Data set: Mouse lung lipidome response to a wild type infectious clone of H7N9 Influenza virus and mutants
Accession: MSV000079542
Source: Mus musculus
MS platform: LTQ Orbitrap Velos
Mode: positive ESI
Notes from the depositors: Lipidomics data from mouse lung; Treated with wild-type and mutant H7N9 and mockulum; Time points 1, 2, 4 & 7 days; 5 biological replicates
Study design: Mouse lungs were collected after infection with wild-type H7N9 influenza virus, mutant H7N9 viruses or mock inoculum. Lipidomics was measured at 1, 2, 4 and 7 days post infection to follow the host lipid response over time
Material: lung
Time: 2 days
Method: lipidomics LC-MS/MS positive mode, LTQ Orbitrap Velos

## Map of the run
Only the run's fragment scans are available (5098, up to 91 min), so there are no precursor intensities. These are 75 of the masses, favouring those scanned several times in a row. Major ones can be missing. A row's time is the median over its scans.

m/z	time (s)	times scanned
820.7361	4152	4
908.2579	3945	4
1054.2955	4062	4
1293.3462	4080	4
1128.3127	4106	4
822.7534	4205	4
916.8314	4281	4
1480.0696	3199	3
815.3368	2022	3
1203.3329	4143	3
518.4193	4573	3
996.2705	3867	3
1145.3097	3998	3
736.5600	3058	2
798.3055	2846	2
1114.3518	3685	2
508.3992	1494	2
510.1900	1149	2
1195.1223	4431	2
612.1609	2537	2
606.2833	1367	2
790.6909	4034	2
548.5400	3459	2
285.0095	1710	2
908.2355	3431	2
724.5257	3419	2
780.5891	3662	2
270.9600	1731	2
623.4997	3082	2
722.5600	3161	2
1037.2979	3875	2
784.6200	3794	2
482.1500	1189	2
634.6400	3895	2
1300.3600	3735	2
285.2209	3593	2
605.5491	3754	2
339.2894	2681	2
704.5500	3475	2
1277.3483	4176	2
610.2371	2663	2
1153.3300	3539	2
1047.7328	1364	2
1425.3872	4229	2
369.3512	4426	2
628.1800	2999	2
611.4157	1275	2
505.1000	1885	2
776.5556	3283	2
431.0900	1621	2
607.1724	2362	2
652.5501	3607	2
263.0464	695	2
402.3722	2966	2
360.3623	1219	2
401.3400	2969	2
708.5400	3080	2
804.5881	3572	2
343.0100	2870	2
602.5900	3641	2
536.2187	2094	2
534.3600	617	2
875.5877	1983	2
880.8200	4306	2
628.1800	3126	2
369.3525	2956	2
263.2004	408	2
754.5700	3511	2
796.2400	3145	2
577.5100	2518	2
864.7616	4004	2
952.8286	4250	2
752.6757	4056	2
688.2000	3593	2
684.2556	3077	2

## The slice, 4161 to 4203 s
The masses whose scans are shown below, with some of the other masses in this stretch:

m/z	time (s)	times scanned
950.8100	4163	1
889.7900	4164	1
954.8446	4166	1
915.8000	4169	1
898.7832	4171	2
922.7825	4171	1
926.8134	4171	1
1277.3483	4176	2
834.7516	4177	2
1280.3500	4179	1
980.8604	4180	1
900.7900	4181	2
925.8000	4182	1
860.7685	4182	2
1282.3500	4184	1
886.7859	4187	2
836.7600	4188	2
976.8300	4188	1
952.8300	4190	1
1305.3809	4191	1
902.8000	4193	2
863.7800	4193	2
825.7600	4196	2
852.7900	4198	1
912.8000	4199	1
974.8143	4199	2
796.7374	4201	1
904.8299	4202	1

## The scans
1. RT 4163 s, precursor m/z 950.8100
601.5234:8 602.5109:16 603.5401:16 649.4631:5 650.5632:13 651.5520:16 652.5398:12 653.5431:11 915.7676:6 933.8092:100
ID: Best ion formula, uncertain: C59H109NNaO6+. Another ion of the same compound would help confirm this.
Peak formulas, by exact mass: m/z 933.8092 C59H108NNaO5+•; m/z 652.5398 C41H73NaO4+•; m/z 651.5520 C38H76NaO6+; m/z 650.5632 C42H75NaO3+•; m/z 602.5109 C36H69NNaO4+

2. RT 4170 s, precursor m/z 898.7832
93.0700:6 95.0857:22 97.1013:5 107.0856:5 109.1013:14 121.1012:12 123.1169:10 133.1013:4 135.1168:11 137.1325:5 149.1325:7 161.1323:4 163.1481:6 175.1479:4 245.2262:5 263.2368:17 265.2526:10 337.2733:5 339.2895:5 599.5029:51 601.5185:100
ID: [M+NH4]+ of TG 54:5, C57H100O6 (rule-based lipid annotation).
Peak formulas, by exact mass: m/z 601.5185 C39H69O4+; m/z 599.5029 C39H67O4+; m/z 339.2895 C21H39O3+; m/z 337.2733 C21H37O3+; m/z 265.2526 C18H33O+; m/z 263.2368 C18H31O+; m/z 245.2262 C18H29+; m/z 175.1479 C13H19+; m/z 163.1481 C12H19+; m/z 161.1323 C12H17+; m/z 149.1325 C11H17+; m/z 137.1325 C10H17+; m/z 135.1168 C10H15+; m/z 133.1013 C10H13+; m/z 123.1169 C9H15+; m/z 121.1012 C9H13+; m/z 109.1013 C8H13+; m/z 107.0856 C8H11+; m/z 97.1013 C7H13+; m/z 95.0857 C7H11+; m/z 93.0700 C7H9+

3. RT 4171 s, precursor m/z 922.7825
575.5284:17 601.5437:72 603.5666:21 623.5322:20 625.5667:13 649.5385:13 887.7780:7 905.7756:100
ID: Best ion formula, uncertain: C59H104NO6+.

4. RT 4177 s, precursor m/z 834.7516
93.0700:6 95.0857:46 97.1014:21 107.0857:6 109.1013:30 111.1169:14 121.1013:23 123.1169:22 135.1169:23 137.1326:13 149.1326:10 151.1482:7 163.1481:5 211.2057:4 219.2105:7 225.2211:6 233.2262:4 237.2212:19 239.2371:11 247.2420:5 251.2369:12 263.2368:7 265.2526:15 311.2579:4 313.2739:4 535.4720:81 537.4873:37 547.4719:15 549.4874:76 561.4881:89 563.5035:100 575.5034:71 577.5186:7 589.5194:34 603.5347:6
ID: [M+NH4]+ of TG 49:2, C52H96O6 (rule-based lipid annotation). Sum composition; the individual chains are not resolved.
Peak formulas, by exact mass: m/z 603.5347 C39H71O4+; m/z 589.5194 C38H69O4+; m/z 577.5186 C37H69O4+; m/z 575.5034 C37H67O4+; m/z 563.5035 C36H67O4+; m/z 561.4881 C36H65O4+; m/z 549.4874 C35H65O4+; m/z 547.4719 C35H63O4+; m/z 537.4873 C34H65O4+; m/z 535.4720 C34H63O4+; m/z 313.2739 C19H37O3+; m/z 311.2579 C19H35O3+; m/z 265.2526 C18H33O+; m/z 263.2368 C18H31O+; m/z 251.2369 C17H31O+; m/z 247.2420 C18H31+; m/z 239.2371 C16H31O+; m/z 237.2212 C16H29O+; m/z 233.2262 C17H29+; m/z 225.2211 C15H29O+; m/z 219.2105 C16H27+; m/z 211.2057 C14H27O+; m/z 163.1481 C12H19+; m/z 151.1482 C11H19+; m/z 149.1326 C11H17+; m/z 137.1326 C10H17+; m/z 135.1169 C10H15+; m/z 123.1169 C9H15+; m/z 121.1013 C9H13+; m/z 111.1169 C8H15+; m/z 109.1013 C8H13+; m/z 107.0857 C8H11+; m/z 97.1014 C7H13+; m/z 95.0857 C7H11+; m/z 93.0700 C7H9+

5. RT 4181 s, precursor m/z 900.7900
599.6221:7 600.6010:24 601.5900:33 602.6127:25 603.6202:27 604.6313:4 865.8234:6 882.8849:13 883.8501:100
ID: Ion formula C57H104NO6+; adduct and structure open. The selected precursor is its M+2 isotope peak.

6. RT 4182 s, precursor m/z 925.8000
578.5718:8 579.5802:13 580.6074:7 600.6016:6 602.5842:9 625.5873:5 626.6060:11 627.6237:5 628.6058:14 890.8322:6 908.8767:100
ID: Best ion formula, uncertain: C59H106NO6+. The selected precursor is its M+1 isotope peak.

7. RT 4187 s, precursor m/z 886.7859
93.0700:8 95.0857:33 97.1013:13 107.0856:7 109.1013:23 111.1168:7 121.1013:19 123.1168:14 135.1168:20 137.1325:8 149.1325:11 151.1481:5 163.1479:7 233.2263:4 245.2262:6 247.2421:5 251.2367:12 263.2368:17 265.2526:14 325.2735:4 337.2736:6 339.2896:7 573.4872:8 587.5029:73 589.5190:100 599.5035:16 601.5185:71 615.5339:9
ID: [M+NH4]+ of TG 53:4, C56H100O6 (rule-based lipid annotation).
Peak formulas, by exact mass: m/z 615.5339 C40H71O4+; m/z 601.5185 C39H69O4+; m/z 599.5035 C39H67O4+; m/z 589.5190 C38H69O4+; m/z 587.5029 C38H67O4+; m/z 573.4872 C37H65O4+; m/z 339.2896 C21H39O3+; m/z 337.2736 C21H37O3+; m/z 325.2735 C20H37O3+; m/z 265.2526 C18H33O+; m/z 263.2368 C18H31O+; m/z 251.2367 C17H31O+; m/z 247.2421 C18H31+; m/z 245.2262 C18H29+; m/z 233.2263 C17H29+; m/z 163.1479 C12H19+; m/z 151.1481 C11H19+; m/z 149.1325 C11H17+; m/z 137.1325 C10H17+; m/z 135.1168 C10H15+; m/z 123.1168 C9H15+; m/z 121.1013 C9H13+; m/z 111.1168 C8H15+; m/z 109.1013 C8H13+; m/z 107.0856 C8H11+; m/z 97.1013 C7H13+; m/z 95.0857 C7H11+; m/z 93.0700 C7H9+

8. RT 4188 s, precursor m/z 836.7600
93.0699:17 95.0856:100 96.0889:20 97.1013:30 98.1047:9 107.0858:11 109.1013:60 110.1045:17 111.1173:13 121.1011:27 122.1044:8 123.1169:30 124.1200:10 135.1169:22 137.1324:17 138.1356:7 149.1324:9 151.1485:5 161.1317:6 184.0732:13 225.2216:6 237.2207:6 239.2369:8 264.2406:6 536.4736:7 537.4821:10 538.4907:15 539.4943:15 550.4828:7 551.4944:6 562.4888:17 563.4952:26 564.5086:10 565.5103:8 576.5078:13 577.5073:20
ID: Best ion formula, uncertain: C52H100NO6+. The selected precursor is its M+2 isotope peak.

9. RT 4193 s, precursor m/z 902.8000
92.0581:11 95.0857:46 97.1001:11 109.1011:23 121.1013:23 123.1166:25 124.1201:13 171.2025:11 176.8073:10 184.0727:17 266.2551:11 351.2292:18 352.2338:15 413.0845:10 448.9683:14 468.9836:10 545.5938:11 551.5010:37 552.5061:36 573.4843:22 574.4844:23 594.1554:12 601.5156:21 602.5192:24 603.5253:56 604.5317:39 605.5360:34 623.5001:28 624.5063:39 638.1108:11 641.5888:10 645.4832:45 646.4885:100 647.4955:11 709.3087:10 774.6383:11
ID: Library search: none. No formula scored well. Low-mass fragments fit 123.1166 C9H15+, 121.1013 C9H13+, 109.1011 C8H13+, 95.0857 C7H11+.

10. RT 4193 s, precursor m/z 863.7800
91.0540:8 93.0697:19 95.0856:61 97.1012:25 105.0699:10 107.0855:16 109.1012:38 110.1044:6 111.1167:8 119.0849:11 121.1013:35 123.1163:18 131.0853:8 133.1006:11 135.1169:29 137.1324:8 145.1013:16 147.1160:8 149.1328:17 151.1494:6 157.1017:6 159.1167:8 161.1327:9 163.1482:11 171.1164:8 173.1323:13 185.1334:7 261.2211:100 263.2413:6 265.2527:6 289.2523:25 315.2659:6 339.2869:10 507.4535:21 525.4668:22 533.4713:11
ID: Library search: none. No formula scored well. Low-mass fragments fit 173.1323 C13H17+, 171.1164 C13H15+, 163.1482 C12H19+, 161.1327 C12H17+, 159.1167 C12H15+, 157.1017 C12H13+, 149.1328 C11H17+, 145.1013 C11H13+, 137.1324 C10H17+, 135.1169 C10H15+, 133.1006 C10H13+, 131.0853 C10H11+, 123.1163 C9H15+, 121.1013 C9H13+, 119.0849 C9H11+, 111.1167 C8H15+, 109.1012 C8H13+, 107.0855 C8H11+, 105.0699 C8H9+, 97.1012 C7H13+, 95.0856 C7H11+, 93.0697 C7H9+, 91.0540 C7H7+.

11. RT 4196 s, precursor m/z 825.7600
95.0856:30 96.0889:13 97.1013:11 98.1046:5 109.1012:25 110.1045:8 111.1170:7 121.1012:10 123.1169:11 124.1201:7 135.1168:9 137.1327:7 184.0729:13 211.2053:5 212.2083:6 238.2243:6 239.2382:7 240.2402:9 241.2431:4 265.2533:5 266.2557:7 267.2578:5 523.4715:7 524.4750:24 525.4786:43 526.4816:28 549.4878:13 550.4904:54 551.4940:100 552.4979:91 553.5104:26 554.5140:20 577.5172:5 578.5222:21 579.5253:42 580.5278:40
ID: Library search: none. No formula scored well. Low-mass fragments fit 137.1327 C10H17+, 135.1168 C10H15+, 123.1169 C9H15+, 121.1012 C9H13+, 111.1170 C8H15+, 109.1012 C8H13+, 97.1013 C7H13+, 95.0856 C7H11+.

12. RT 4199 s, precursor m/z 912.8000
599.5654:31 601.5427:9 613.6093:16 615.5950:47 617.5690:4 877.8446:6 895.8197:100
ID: Best ion formula, uncertain: C58H106NO6+. Much of the strong signal is not assigned to this ion.

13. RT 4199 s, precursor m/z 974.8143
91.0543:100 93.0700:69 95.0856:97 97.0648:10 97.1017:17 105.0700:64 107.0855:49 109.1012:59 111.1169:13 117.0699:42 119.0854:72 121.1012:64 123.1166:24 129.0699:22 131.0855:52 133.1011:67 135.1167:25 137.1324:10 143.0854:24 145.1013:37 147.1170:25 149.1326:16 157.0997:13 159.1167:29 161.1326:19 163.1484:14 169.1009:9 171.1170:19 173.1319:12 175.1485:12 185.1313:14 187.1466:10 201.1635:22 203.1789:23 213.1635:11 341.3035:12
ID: Best ion formula, uncertain: C63H108NO6+.
Peak formulas, by exact mass: m/z 341.3035 C21H41O3+; m/z 213.1635 C16H21+; m/z 203.1789 C15H23+; m/z 201.1635 C15H21+; m/z 175.1485 C13H19+; m/z 173.1319 C13H17+; m/z 171.1170 C13H15+; m/z 169.1009 C13H13+; m/z 163.1484 C12H19+; m/z 161.1326 C12H17+; m/z 159.1167 C12H15+; m/z 149.1326 C11H17+; m/z 147.1170 C11H15+; m/z 145.1013 C11H13+; m/z 143.0854 C11H11+; m/z 137.1324 C10H17+; m/z 135.1167 C10H15+; m/z 133.1011 C10H13+; m/z 131.0855 C10H11+; m/z 129.0699 C10H9+; m/z 123.1166 C9H15+; m/z 121.1012 C9H13+; m/z 119.0854 C9H11+; m/z 117.0699 C9H9+; m/z 111.1169 C8H15+; m/z 109.1012 C8H13+; m/z 107.0855 C8H11+; m/z 105.0700 C8H9+; m/z 97.1017 C7H13+; m/z 97.0648 C6H9O+; m/z 95.0856 C7H11+; m/z 93.0700 C7H9+; m/z 91.0543 C7H7+

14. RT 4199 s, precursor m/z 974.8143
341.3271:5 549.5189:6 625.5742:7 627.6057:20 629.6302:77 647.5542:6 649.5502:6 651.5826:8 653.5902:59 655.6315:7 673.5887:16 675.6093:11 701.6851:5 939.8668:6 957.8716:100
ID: Best ion formula, uncertain: C63H108NO6+.

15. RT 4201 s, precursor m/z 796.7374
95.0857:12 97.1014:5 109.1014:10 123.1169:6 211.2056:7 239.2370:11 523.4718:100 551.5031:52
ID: triacylglycerol; TG 46:0; C49H94O6; [M+NH4]+. Only the total of carbons and double bonds is known.
Peak formulas, by exact mass: m/z 551.5031 C35H67O4+; m/z 523.4718 C33H63O4+; m/z 239.2370 C16H31O+; m/z 211.2056 C14H27O+; m/z 123.1169 C9H15+; m/z 109.1014 C8H13+; m/z 97.1014 C7H13+; m/z 95.0857 C7H11+

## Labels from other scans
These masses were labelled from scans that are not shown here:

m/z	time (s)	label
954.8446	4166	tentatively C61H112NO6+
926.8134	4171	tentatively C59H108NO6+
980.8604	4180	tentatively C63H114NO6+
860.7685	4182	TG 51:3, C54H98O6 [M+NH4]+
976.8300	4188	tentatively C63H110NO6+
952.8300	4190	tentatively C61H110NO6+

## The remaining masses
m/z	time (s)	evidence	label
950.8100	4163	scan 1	tentatively C59H109NNaO6+
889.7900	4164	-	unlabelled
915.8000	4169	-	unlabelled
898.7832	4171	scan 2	TG 54:5, C57H100O6 [M+NH4]+
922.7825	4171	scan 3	tentatively C59H104NO6+
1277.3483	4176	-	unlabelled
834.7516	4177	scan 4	TG 49:2, C52H96O6 [M+NH4]+
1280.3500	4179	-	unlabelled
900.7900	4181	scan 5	perhaps an isotope peak of C57H104NO6+
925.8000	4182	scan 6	perhaps an isotope peak of C59H106NO6+
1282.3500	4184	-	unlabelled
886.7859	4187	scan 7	TG 53:4, C56H100O6 [M+NH4]+
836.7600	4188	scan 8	perhaps an isotope peak of C52H100NO6+
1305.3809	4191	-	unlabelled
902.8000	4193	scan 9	unlabelled
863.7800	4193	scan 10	unlabelled
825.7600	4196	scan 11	unlabelled
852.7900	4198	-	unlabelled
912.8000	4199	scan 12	tentatively C58H106NO6+ (the spectrum may be mixed)
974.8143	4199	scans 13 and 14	tentatively C63H108NO6+
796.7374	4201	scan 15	TG 46:0, C49H94O6 [M+NH4]+
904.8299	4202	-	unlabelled